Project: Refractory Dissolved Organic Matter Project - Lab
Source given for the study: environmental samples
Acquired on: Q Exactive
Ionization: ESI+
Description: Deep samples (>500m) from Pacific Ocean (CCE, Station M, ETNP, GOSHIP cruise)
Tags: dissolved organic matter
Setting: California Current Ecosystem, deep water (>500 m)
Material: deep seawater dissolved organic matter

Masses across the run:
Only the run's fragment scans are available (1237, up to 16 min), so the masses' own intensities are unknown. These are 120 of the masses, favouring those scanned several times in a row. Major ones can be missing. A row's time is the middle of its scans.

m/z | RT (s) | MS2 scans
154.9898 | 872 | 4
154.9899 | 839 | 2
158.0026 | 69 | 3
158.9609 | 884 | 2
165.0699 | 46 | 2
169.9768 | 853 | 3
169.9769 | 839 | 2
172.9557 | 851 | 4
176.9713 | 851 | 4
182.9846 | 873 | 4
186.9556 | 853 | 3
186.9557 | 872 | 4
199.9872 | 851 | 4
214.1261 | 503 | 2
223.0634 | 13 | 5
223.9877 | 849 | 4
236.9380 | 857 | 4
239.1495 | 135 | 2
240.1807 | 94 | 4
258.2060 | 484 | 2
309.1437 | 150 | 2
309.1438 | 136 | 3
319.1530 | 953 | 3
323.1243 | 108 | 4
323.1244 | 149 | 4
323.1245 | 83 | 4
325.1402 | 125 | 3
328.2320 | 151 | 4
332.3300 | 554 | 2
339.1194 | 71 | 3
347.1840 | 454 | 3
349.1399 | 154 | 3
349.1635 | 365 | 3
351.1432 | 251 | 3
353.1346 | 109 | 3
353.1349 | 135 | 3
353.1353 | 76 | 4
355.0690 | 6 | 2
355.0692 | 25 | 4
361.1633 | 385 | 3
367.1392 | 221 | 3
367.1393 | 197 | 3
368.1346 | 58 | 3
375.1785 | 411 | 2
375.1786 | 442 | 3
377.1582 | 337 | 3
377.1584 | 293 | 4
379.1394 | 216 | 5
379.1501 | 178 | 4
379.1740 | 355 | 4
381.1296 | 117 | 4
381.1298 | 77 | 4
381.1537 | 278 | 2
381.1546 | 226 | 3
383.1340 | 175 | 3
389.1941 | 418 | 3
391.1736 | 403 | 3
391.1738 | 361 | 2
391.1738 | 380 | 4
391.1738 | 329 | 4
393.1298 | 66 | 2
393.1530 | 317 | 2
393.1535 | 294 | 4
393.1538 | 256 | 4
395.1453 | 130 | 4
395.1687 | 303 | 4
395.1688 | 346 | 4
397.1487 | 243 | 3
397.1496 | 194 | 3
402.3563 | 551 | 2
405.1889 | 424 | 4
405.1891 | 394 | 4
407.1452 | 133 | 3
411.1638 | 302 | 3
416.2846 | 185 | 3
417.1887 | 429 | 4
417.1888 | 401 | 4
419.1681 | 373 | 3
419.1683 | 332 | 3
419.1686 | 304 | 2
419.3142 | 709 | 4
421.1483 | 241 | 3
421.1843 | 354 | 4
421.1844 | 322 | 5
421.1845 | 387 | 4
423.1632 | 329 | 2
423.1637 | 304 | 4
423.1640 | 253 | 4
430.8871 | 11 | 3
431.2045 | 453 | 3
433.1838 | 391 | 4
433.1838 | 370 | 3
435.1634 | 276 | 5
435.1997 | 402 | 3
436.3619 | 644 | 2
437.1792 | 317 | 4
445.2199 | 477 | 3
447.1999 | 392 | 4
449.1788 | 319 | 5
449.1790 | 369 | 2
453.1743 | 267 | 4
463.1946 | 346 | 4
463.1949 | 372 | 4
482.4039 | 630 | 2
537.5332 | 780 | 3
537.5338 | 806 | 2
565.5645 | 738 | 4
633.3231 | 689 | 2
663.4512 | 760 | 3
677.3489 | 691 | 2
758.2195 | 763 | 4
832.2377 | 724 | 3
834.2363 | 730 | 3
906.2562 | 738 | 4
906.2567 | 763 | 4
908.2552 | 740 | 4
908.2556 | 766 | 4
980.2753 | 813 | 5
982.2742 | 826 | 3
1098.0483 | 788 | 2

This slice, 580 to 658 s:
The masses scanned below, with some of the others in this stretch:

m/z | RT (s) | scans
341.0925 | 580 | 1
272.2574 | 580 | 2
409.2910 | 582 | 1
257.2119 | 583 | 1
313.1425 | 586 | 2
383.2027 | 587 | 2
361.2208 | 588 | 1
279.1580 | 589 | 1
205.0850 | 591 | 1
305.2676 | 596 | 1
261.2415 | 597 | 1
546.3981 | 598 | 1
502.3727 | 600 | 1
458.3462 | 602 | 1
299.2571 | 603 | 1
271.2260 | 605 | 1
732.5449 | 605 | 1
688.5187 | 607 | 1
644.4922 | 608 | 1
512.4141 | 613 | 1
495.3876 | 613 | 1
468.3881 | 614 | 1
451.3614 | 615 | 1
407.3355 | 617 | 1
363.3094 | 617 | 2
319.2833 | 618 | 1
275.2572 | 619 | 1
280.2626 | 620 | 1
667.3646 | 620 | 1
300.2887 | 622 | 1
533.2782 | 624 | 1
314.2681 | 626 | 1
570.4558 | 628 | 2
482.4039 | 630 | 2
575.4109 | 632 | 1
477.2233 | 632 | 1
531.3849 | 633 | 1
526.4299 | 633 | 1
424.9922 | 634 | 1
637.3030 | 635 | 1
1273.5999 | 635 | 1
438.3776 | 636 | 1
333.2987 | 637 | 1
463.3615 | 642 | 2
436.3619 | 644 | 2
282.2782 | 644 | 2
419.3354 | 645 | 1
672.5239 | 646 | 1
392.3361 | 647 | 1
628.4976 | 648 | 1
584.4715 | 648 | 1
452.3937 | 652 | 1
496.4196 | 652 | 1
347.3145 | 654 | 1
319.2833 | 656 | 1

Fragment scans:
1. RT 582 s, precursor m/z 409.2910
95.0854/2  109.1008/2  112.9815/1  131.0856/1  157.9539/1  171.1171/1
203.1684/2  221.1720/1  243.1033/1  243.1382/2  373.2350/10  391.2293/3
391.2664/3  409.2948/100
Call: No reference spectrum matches. No formula scored well. Fragments with one fitting formula: 109.1008 C8H13+, 95.0854 C7H11+.

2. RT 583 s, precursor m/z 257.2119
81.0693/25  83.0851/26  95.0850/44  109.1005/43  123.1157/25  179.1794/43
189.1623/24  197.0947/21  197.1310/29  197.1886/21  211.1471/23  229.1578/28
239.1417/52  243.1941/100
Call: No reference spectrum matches. No formula scored well. Fragments with one fitting formula: 123.1157 C9H15+, 109.1005 C8H13+, 95.0850 C7H11+, 83.0851 C6H11+, 81.0693 C6H9+.

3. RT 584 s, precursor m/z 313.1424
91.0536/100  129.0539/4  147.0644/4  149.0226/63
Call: Likely Benzyl butyl phthalate, CCCCOC(=O)c1ccccc1C(=O)OCc1ccccc1 or a close isomer (C19H20O4, [M+H]+). Class: Benzene and substituted derivatives.
Peak formulas, by exact mass:
- 91.0536 C7H7+
- 129.0539 C6H9O3+ loss of C13H12O
- 147.0644 C6H11O4+ loss of C13H10
- 149.0226 C8H5O3+ loss of C11H16O

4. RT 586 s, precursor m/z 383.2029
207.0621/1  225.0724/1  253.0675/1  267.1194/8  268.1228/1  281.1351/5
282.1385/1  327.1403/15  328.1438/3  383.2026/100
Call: Likely Tributyl citrate, CCCCOC(=O)CC(O)(CC(=O)OCCCC)C(=O)OCCCC (C18H32O7, [M+Na]+). Class: Carboxylic acids and derivatives.
Peak formulas, by exact mass:
- 207.0621 C9H12NaO4+ loss of C9H20O3
- 253.0675 C10H14NaO6+ loss of C8H18O
- 267.1194 C12H20NaO5+ loss of C6H12O2
- 281.1351 C13H22NaO5+ loss of C5H10O2
- 327.1403 C14H24NaO7+ loss of C4H8
- 383.2026 precursor
Ranked candidates for C18H32O7 [M+Na]+:
- 86% Tributyl citrate, CCCCOC(=O)CC(O)(CC(=O)OCCCC)C(=O)OCCCC
- 6% tris(2-methylpropyl) 2-hydroxypropane-1,2,3-tricarboxylate, CC(C)COC(=O)CC(O)(CC(=O)OCC(C)C)C(=O)OCC(C)C
- 8% something else

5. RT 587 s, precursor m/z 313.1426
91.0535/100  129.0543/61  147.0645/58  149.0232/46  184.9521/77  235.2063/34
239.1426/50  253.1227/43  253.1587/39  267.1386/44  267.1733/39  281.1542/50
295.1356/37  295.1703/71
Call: Likely formula C19H20O4 ([M+H]+, ion C19H21O4+).

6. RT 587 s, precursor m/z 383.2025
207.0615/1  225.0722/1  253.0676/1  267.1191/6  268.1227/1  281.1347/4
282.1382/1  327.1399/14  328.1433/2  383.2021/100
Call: Likely Tributyl citrate, CCCCOC(=O)CC(O)(CC(=O)OCCCC)C(=O)OCCCC (C18H32O7, [M+Na]+). Class: Carboxylic acids and derivatives.
Peak formulas, by exact mass:
- 207.0615 C9H12NaO4+ loss of C9H20O3
- 267.1191 C12H20NaO5+ loss of C6H12O2
- 281.1347 C13H22NaO5+ loss of C5H10O2
- 327.1399 C14H24NaO7+ loss of C4H8
- 383.2021 precursor
Ranked candidates for C18H32O7 [M+Na]+:
- 86% Tributyl citrate, CCCCOC(=O)CC(O)(CC(=O)OCCCC)C(=O)OCCCC
- 6% tris(2-methylpropyl) 2-hydroxypropane-1,2,3-tricarboxylate, CC(C)COC(=O)CC(O)(CC(=O)OCC(C)C)C(=O)OCC(C)C
- 8% something else

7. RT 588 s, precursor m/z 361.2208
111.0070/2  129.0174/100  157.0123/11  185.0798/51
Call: Elutes with scan 4, and the two masses fit one molecule, C18H32O7, as [M+Na]+ there and [M+H]+ here. [M+H]+, C18H32O7, CCCCOC(=O)CC(O)(CC(=O)OCCCC)C(=O)OCCCC, Tributyl citrate [level 2] No standard was run, so an isomer is possible. Compound class: Carboxylic acids and derivatives.
Peak formulas, by exact mass:
- 111.0070 C5H3O3+
- 129.0174 C5H5O4+
- 157.0123 C6H5O5+
- 185.0798 C9H13O4+ loss of C9H20O3

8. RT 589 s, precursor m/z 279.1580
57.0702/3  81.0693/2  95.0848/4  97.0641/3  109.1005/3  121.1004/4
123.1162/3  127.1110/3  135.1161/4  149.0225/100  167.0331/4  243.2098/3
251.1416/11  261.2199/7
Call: Likely formula C16H22O4 ([M+H]+, ion C16H23O4+). Class: Benzene and substituted derivatives.
Peak formulas, by exact mass:
- 121.1004 C9H13+ loss of C7H10O4
- 135.1161 C10H15+ loss of C6H8O4
- 149.0225 C8H5O3+ loss of C8H18O

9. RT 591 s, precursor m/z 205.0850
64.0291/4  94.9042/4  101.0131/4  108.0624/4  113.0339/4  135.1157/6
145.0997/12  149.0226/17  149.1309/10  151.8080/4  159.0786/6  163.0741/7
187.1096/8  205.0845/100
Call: The ion is C12H13O3+. May be an in-source fragment.

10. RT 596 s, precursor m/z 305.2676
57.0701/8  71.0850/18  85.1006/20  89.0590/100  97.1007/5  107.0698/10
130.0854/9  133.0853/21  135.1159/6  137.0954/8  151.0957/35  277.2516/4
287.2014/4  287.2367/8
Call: [M+H]+ of C17H36O4; a weak lead is 2-[2-(2-undecoxyethoxy)ethoxy]ethanol, CCCCCCCCCCCOCCOCCOCCO or something close to it. Class: Organooxygen compounds.
Peak formulas, by exact mass:
- 57.0701 C4H9+
- 71.0850 C5H11+
- 85.1006 C6H13+
- 97.1007 C7H13+
- 107.0698 C4H11O3+ loss of C13H26O
- 135.1159 C10H15+
- 137.0954 C9H13O+
- 151.0957 C6H15O4+ loss of C11H22

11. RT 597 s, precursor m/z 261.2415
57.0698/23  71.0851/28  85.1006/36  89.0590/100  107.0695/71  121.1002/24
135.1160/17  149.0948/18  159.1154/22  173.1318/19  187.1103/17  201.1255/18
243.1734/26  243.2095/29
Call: Likely formula C15H32O3 ([M+H]+, ion C15H33O3+).
Peak formulas, by exact mass:
- 57.0698 C4H9+
- 71.0851 C5H11+ loss of C10H22O3
- 85.1006 C6H13+ loss of C9H20O3
- 107.0695 C4H11O3+ loss of C11H22
- 121.1002 C9H13+
- 135.1160 C10H15+
Ranked candidates for C15H32O3 [M+H]+:
- 23% 2-(2-undecoxyethoxy)ethanol, CCCCCCCCCCCOCCOCCO
- 77% something else

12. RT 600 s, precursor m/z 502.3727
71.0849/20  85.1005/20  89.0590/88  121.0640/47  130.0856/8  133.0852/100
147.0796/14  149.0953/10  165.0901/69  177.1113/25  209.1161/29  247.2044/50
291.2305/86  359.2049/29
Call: Likely formula C27H48O7 ([M+NH4]+, ion C27H52NO7+). Class: Benzene and substituted derivatives.
Peak formulas, by exact mass:
- 71.0849 C5H11+
- 85.1005 C6H13+
- 121.0640 C8H9O+
- 147.0796 C10H11O+
- 149.0953 C10H13O+
- 165.0901 C10H13O2+
- 209.1161 C12H17O3+
- 247.2044 C17H27O+
- 359.2049 C18H31O7+ loss of C9H21N
Ranked candidates for C27H48O7 [M+NH4]+:
- 21% CCCCCCC(C)(C)c1ccc(OCCOCCOCCOCCOCCOCCO)cc1
- 14% CCCCCCCCCc1ccc(OCCOCCOCCOCCOCCOCCO)cc1
- 65% something else

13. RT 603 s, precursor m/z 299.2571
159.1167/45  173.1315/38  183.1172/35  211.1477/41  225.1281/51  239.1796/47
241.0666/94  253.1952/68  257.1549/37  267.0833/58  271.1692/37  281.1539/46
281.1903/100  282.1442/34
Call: The ion is C18H35O3+. This scan alone may not settle the call.

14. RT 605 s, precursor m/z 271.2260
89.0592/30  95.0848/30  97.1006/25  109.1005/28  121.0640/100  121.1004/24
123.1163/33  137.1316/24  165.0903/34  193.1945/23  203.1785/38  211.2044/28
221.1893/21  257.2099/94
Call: Likely formula C16H30O3 ([M+H]+, ion C16H31O3+).
Peak formulas, by exact mass:
- 95.0848 C7H11+ loss of C9H20O3
- 97.1006 C7H13+ loss of C9H18O3
- 109.1005 C8H13+ loss of C8H18O3
- 121.0640 C8H9O+
- 121.1004 C9H13+
- 123.1163 C9H15+ loss of C7H16O3
- 137.1316 C10H17+ loss of C6H14O3
- 193.1945 C14H25+ loss of C2H6O3
- 203.1785 C15H23+
- 211.2044 C14H27O+ loss of C2H4O2
- 221.1893 C15H25O+
- 257.2099 C15H29O3+ loss of CH2

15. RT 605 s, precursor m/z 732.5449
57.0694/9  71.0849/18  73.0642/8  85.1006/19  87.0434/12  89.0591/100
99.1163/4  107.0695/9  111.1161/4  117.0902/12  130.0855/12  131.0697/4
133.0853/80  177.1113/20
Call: [M+NH4]+ of C36H74O13; a weak lead is CCCCCCCCCCCCOCCOCCOCCOCCOCCOCCOCCOCCOCCOCCOCCOCCO or something close to it. Class: Organooxygen compounds.
Peak formulas, by exact mass:
- 57.0694 C4H9+
- 71.0849 C5H11+
- 73.0642 C4H9O+
- 85.1006 C6H13+
- 87.0434 C4H7O2+
- 89.0591 C4H9O2+
- 107.0695 C4H11O3+
- 117.0902 C6H13O2+
- 131.0697 C6H11O3+
- 133.0853 C6H13O3+
- 177.1113 C8H17O4+

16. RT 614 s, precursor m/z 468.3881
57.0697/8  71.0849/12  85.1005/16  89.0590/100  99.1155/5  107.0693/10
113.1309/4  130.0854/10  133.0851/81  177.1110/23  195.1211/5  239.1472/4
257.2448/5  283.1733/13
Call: Likely formula C24H50O7 ([M+NH4]+, ion C24H54NO7+). Class: Organooxygen compounds.
Peak formulas, by exact mass:
- 57.0697 C4H9+
- 71.0849 C5H11+
- 85.1005 C6H13+
- 99.1155 C7H15+
- 107.0693 C4H11O3+
- 113.1309 C8H17+
- 195.1211 C8H19O5+
- 239.1472 C10H23O6+
- 283.1733 C12H27O7+ loss of C12H27N
Ranked candidates for C24H50O7 [M+NH4]+:
- 31% Hexaethylene glycol monododecyl ether, CCCCCCCCCCCCOCCOCCOCCOCCOCCOCCO
- 5% CCCCCCCCCCC(C)OCCOCCOCCOCCOCCOCCO (in silico)
- 64% something else

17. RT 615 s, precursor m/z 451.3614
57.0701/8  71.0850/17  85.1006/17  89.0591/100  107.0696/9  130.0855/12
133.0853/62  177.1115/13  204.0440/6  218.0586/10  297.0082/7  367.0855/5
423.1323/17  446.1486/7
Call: Comes out with scan 16, and together they fit one molecule, C24H50O7, as [M+NH4]+ there and [M+H]+ here. [M+H]+ of C24H50O7; a weak lead is Hexaethylene glycol monododecyl ether, CCCCCCCCCCCCOCCOCCOCCOCCOCCOCCO or something close to it. Class: Organooxygen compounds.
Peak formulas, by exact mass:
- 57.0701 C4H9+
- 71.0850 C5H11+
- 85.1006 C6H13+
- 107.0696 C4H11O3+

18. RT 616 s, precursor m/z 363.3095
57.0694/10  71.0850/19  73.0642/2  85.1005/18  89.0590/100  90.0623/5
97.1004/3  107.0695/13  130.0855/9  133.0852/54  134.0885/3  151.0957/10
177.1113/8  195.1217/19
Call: [M+H]+ of C20H42O5; a weak lead is 3,6,9,12-Tetraoxatetracosan-1-ol, CCCCCCCCCCCCOCCOCCOCCOCCO or something close to it. Class: Organooxygen compounds.
Peak formulas, by exact mass:
- 57.0694 C4H9+
- 71.0850 C5H11+
- 85.1005 C6H13+
- 107.0695 C4H11O3+
- 151.0957 C6H15O4+
- 195.1217 C8H19O5+ loss of C12H24

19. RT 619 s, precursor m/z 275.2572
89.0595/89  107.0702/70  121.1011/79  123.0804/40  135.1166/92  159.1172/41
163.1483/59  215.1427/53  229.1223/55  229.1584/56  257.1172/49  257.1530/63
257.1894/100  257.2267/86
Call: The ion is C16H35O3+. This scan alone may not settle the call.

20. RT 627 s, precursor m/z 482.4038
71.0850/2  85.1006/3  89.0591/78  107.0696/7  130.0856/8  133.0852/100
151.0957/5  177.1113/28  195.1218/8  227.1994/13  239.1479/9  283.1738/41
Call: Likely formula C25H52O7 ([M+NH4]+, ion C25H56NO7+). Class: Organooxygen compounds.
Peak formulas, by exact mass:
- 107.0696 C4H11O3+
- 151.0957 C6H15O4+
- 195.1218 C8H19O5+
- 227.1994 C14H27O2+
- 239.1479 C10H23O6+
- 283.1738 C12H27O7+ loss of C13H29N
Ranked candidates for C25H52O7 [M+NH4]+:
- 27% CCCCCCCCCCCCCOCCOCCOCCOCCOCCOCCO
- 8% CCCCCCCCCCCC(C)OCCOCCOCCOCCOCCOCCO (in silico)
- 65% something else

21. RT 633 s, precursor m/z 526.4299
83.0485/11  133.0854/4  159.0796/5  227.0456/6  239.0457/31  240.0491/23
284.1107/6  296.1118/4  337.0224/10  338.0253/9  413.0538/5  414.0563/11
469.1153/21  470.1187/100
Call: Likely formula C27H56O8 ([M+NH4]+, ion C27H60NO8+).

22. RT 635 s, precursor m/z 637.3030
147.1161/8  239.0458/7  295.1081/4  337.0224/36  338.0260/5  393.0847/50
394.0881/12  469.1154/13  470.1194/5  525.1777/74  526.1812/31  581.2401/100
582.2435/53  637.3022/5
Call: Ion formula probably C33H51O8P2+.
Peak formulas, by exact mass:
- 147.1161 C11H15+
- 239.0458 C11H12O4P+
- 295.1081 C15H20O4P+
- 337.0224 C11H15O8P2+
- 393.0847 C15H23O8P2+
- 469.1154 C21H27O8P2+ loss of C12H24
- 525.1777 C25H35O8P2+ loss of C8H16
- 581.2401 C29H43O8P2+ loss of C4H8
- 637.3022 precursor
Ranked candidates for C33H50O8P2 [M+H]+:
- 47% CC(C)(C)c1ccc(OP2(=O)OCC3(CO2)COP(=O)(Oc2ccc(C(C)(C)C)cc2C(C)(C)C)OC3)c(C(C)(C)C)c1
- 53% something else

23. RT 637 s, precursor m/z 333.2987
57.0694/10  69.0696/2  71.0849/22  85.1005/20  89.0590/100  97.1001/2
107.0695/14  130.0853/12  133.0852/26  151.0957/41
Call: [M+H]+ of C19H40O4; a weak lead is 2-[2-(2-tridecoxyethoxy)ethoxy]ethanol, CCCCCCCCCCCCCOCCOCCOCCO or something close to it. Class: Organooxygen compounds.
Peak formulas, by exact mass:
- 57.0694 C4H9+
- 71.0849 C5H11+
- 85.1005 C6H13+
- 107.0695 C4H11O3+
- 151.0957 C6H15O4+ loss of C13H26

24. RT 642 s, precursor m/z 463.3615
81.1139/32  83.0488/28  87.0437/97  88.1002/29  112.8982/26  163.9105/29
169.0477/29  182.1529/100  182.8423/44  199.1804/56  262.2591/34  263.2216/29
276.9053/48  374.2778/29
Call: Ion formula probably C25H51O7+. This scan alone may not settle the call.

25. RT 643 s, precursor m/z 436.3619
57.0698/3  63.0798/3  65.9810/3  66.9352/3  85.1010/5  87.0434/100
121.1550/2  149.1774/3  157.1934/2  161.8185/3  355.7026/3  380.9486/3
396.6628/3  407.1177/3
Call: Ion formula probably C23H50NO6+. This ion alone may not settle the call.
Peak formulas, by exact mass:
- 85.1010 C6H13+
- 87.0434 C4H7O2+

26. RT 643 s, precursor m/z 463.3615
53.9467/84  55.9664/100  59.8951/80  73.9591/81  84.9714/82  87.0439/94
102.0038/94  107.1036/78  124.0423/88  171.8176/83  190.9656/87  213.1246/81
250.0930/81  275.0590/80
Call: Ion formula probably C25H51O7+. This scan alone may not settle the call.

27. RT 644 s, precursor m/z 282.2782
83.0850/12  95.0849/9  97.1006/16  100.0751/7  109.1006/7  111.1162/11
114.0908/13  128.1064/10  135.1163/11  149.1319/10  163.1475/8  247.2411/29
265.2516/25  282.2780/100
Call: A weak lead: FA 18:1 amide, C18H35NO, [M+H]+.
Peak formulas, by exact mass:
- 83.0850 C6H11+ loss of C12H25NO
- 95.0849 C7H11+ loss of C11H25NO
- 97.1006 C7H13+ loss of C11H23NO
- 100.0751 C5H10NO+ loss of C13H26
- 109.1006 C8H13+ loss of C10H23NO
- 111.1162 C8H15+ loss of C10H21NO
- 114.0908 C6H12NO+ loss of C12H24
- 128.1064 C7H14NO+ loss of C11H22
- 135.1163 C10H15+
- 149.1319 C11H17+
- 247.2411 C18H31+ loss of H2O + NH3
- 265.2516 C18H33O+ loss of NH3
- 282.2780 precursor

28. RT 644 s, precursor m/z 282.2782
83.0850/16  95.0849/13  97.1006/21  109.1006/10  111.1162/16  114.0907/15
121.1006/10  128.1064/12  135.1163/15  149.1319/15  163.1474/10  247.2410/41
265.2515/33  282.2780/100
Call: A weak lead: FA 18:1 amide, C18H35NO, [M+H]+.
Peak formulas, by exact mass:
- 83.0850 C6H11+ loss of C12H25NO
- 95.0849 C7H11+ loss of C11H25NO
- 97.1006 C7H13+ loss of C11H23NO
- 109.1006 C8H13+ loss of C10H23NO
- 111.1162 C8H15+ loss of C10H21NO
- 114.0907 C6H12NO+ loss of C12H24
- 121.1006 C9H13+
- 128.1064 C7H14NO+ loss of C11H22
- 135.1163 C10H15+
- 149.1319 C11H17+
- 247.2410 C18H31+ loss of H2O + NH3
- 265.2515 C18H33O+ loss of NH3
- 282.2780 precursor

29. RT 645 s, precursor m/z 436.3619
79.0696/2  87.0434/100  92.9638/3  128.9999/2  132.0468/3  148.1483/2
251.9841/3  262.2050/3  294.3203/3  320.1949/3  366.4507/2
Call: Likely formula C23H46O6 ([M+NH4]+, ion C23H50NO6+). This scan alone may not settle the call.
Peak formulas, by exact mass:
- 87.0434 C4H7O2+
Ranked candidates for C23H46O6 [M+NH4]+:
- 42% 2-[2-[2-(2-tridecoxyethoxy)ethoxy]ethoxy]ethyl acetate, CCCCCCCCCCCCCOCCOCCOCCOCCOC(C)=O
- 58% something else

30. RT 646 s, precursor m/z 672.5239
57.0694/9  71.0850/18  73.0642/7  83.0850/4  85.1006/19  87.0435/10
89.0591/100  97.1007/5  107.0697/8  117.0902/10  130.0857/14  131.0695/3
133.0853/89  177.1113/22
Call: [M+NH4]+ of C34H70O11; a weak lead is CCCCCCCCCCCCCCOCCOCCOCCOCCOCCOCCOCCOCCOCCOCCO or something close to it. Class: Organooxygen compounds.
Peak formulas, by exact mass:
- 57.0694 C4H9+
- 71.0850 C5H11+
- 73.0642 C4H9O+
- 85.1006 C6H13+
- 87.0435 C4H7O2+
- 89.0591 C4H9O2+
- 97.1007 C7H13+
- 107.0697 C4H11O3+
- 117.0902 C6H13O2+
- 133.0853 C6H13O3+
- 177.1113 C8H17O4+

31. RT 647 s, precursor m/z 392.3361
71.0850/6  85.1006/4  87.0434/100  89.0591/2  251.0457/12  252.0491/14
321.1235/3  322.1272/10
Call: [M+NH4]+ of C21H42O5; a weak lead is 2-[2-(2-tridecoxyethoxy)ethoxy]ethyl acetate, CCCCCCCCCCCCCOCCOCCOCCOC(C)=O or something close to it.
Peak formulas, by exact mass:
- 71.0850 C5H11+
- 85.1006 C6H13+
- 87.0434 C4H7O2+

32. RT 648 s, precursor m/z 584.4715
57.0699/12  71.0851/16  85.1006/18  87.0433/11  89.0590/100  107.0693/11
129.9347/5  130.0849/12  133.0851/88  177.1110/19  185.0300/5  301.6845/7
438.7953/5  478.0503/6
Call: [M+NH4]+ of C30H62O9; a weak lead is CCCCCCCCCCCCCCOCCOCCOCCOCCOCCOCCOCCOCCO or something close to it. Class: Organooxygen compounds.
Peak formulas, by exact mass:
- 57.0699 C4H9+
- 71.0851 C5H11+
- 85.1006 C6H13+
- 87.0433 C4H7O2+
- 89.0590 C4H9O2+
- 107.0693 C4H11O3+
- 133.0851 C6H13O3+
- 177.1110 C8H17O4+

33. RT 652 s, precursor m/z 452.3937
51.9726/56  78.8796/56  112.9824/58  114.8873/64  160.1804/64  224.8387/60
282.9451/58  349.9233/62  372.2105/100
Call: The ion is C24H54NO6+. This scan alone may not settle the call.

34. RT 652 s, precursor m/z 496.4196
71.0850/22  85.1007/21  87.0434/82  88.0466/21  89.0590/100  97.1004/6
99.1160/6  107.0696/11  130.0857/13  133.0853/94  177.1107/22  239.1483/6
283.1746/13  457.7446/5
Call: Likely formula C26H54O7 ([M+NH4]+, ion C26H58NO7+). Class: Organooxygen compounds. This scan alone may not settle the call.
Peak formulas, by exact mass:
- 71.0850 C5H11+
- 85.1007 C6H13+
- 87.0434 C4H7O2+
- 97.1004 C7H13+
- 99.1160 C7H15+
- 107.0696 C4H11O3+
- 239.1483 C10H23O6+
- 283.1746 C12H27O7+
Ranked candidates for C26H54O7 [M+NH4]+:
- 25% 3,6,9,12,15,18-Hexaoxadotriacontan-1-ol, CCCCCCCCCCCCCCOCCOCCOCCOCCOCCOCCO
- 75% something else

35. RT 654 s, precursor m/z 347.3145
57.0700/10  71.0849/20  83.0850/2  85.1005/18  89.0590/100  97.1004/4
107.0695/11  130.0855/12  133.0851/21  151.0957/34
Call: Likely 2-[2-(2-tetradecoxyethoxy)ethoxy]ethanol, CCCCCCCCCCCCCCOCCOCCOCCO or a close isomer (C20H42O4, [M+H]+). Class: Organooxygen compounds.
Peak formulas, by exact mass:
- 57.0700 C4H9+
- 71.0849 C5H11+
- 85.1005 C6H13+
- 97.1004 C7H13+
- 107.0695 C4H11O3+
- 151.0957 C6H15O4+ loss of C14H28

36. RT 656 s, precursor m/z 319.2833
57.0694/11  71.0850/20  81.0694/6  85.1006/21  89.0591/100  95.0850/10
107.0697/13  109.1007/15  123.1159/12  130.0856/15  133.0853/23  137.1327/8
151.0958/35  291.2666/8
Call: Likely formula C18H38O4 ([M+H]+, ion C18H39O4+). Class: Organooxygen compounds.
Peak formulas, by exact mass:
- 57.0694 C4H9+
- 71.0850 C5H11+
- 81.0694 C6H9+
- 85.1006 C6H13+
- 95.0850 C7H11+
- 107.0697 C4H11O3+
- 109.1007 C8H13+
- 123.1159 C9H15+
- 137.1327 C10H17+
- 151.0958 C6H15O4+ loss of C12H24

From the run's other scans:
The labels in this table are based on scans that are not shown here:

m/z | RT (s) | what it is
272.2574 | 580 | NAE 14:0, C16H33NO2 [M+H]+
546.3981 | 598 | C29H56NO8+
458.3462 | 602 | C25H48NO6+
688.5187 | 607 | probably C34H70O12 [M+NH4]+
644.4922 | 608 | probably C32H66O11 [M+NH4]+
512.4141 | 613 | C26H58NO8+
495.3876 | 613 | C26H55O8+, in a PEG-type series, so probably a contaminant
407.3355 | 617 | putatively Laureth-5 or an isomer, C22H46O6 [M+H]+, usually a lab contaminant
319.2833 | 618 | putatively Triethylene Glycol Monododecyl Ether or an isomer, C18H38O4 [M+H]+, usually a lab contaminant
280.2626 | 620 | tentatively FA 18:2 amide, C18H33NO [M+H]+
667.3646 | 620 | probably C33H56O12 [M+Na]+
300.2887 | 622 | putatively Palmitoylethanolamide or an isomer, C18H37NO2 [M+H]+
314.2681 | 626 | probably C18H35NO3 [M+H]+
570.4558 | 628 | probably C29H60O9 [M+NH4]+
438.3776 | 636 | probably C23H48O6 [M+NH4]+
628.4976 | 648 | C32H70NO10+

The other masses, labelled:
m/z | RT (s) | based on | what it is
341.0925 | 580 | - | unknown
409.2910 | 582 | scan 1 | unknown
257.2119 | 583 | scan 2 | unknown
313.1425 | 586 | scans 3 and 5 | likely Benzyl butyl phthalate or an isomer, C19H20O4 [M+H]+, usually a lab contaminant
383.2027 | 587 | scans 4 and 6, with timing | probably [M+Na]+ of the molecule that gives 361.2208 (putatively Tributyl citrate), usually a lab contaminant
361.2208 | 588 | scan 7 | putatively Tributyl citrate, C18H32O7 [M+H]+, usually a lab contaminant
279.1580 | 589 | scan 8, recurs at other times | probably C16H22O4 [M+H]+ (perhaps background, or a peak's tail)
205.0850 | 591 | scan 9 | probably C12H13O3+
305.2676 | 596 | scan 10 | tentatively 2-[2-(2-undecoxyethoxy)ethoxy]ethanol or an isomer, C17H36O4 [M+H]+, usually a lab contaminant
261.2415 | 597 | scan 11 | probably C15H32O3 [M+H]+
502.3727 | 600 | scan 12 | probably C27H48O7 [M+NH4]+
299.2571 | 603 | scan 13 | probably C18H35O3+
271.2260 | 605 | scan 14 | probably C16H30O3 [M+H]+
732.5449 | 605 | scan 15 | tentatively CCCCCCCCCCCCOCCOCCOCCOCCOCCOCCOCCOCCOCCOCCOCCOCCO or an isomer, C36H74O13 [M+NH4]+, usually a lab contaminant
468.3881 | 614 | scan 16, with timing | probably [M+NH4]+ of the molecule that gives 451.3614 (tentatively Hexaethylene glycol monododecyl ether or an isomer), usually a lab contaminant
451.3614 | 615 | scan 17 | tentatively Hexaethylene glycol monododecyl ether or an isomer, C24H50O7 [M+H]+, usually a lab contaminant
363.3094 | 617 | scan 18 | tentatively 3,6,9,12-Tetraoxatetracosan-1-ol or an isomer, C20H42O5 [M+H]+, usually a lab contaminant
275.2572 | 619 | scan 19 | probably C16H35O3+, in a PEG-type series, so probably a contaminant
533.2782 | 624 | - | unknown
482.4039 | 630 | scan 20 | probably C25H52O7 [M+NH4]+
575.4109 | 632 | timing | probably [M+Na]+ of the molecule that gives 570.4558 (C29H60O9)
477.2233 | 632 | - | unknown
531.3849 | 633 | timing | probably [M+Na]+ of the molecule that gives 526.4299 (C27H56O8)
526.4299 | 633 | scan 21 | probably C27H56O8 [M+NH4]+
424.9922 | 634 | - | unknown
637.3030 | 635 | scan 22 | tentatively C33H51O8P2+
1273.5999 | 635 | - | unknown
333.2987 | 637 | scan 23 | tentatively 2-[2-(2-tridecoxyethoxy)ethoxy]ethanol or an isomer, C19H40O4 [M+H]+, usually a lab contaminant
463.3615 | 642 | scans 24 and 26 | tentatively C25H51O7+
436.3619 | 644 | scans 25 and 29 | probably C23H46O6 [M+NH4]+
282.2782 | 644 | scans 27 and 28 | tentatively FA 18:1 amide, C18H35NO [M+H]+, usually a lab contaminant
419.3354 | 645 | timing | probably [M+H]+ of the molecule that gives 436.3619 (C23H46O6)
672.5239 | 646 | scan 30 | tentatively CCCCCCCCCCCCCCOCCOCCOCCOCCOCCOCCOCCOCCOCCOCCO or an isomer, C34H70O11 [M+NH4]+, usually a lab contaminant
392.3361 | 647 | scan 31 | tentatively 2-[2-(2-tridecoxyethoxy)ethoxy]ethyl acetate or an isomer, C21H42O5 [M+NH4]+, usually a lab contaminant
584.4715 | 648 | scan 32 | tentatively CCCCCCCCCCCCCCOCCOCCOCCOCCOCCOCCOCCOCCO or an isomer, C30H62O9 [M+NH4]+, usually a lab contaminant
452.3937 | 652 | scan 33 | probably C24H54NO6+
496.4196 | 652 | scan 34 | probably C26H54O7 [M+NH4]+
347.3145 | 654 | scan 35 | likely 2-[2-(2-tetradecoxyethoxy)ethoxy]ethanol or an isomer, C20H42O4 [M+H]+, usually a lab contaminant
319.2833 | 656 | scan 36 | probably C18H38O4 [M+H]+

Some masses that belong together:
- At 588 s, 2 masses probably come from one molecule, putatively Tributyl citrate (C18H32O7), usually a lab contaminant: 361.2208 [M+H]+ and 383.2027 [M+Na]+.
- At 615 s, 2 masses probably come from one molecule, tentatively Hexaethylene glycol monododecyl ether or an isomer (C24H50O7), usually a lab contaminant: 451.3614 [M+H]+ and 468.3881 [M+NH4]+.
- At 628 s, 2 masses probably come from one molecule, C29H60O9: 570.4558 [M+NH4]+ and 575.4109 [M+Na]+.
- At 633 s, 2 masses probably come from one molecule, C27H56O8: 526.4299 [M+NH4]+ and 531.3849 [M+Na]+.
- At 644 s, 2 masses probably come from one molecule, C23H46O6: 436.3619 [M+NH4]+ and 419.3354 [M+H]+.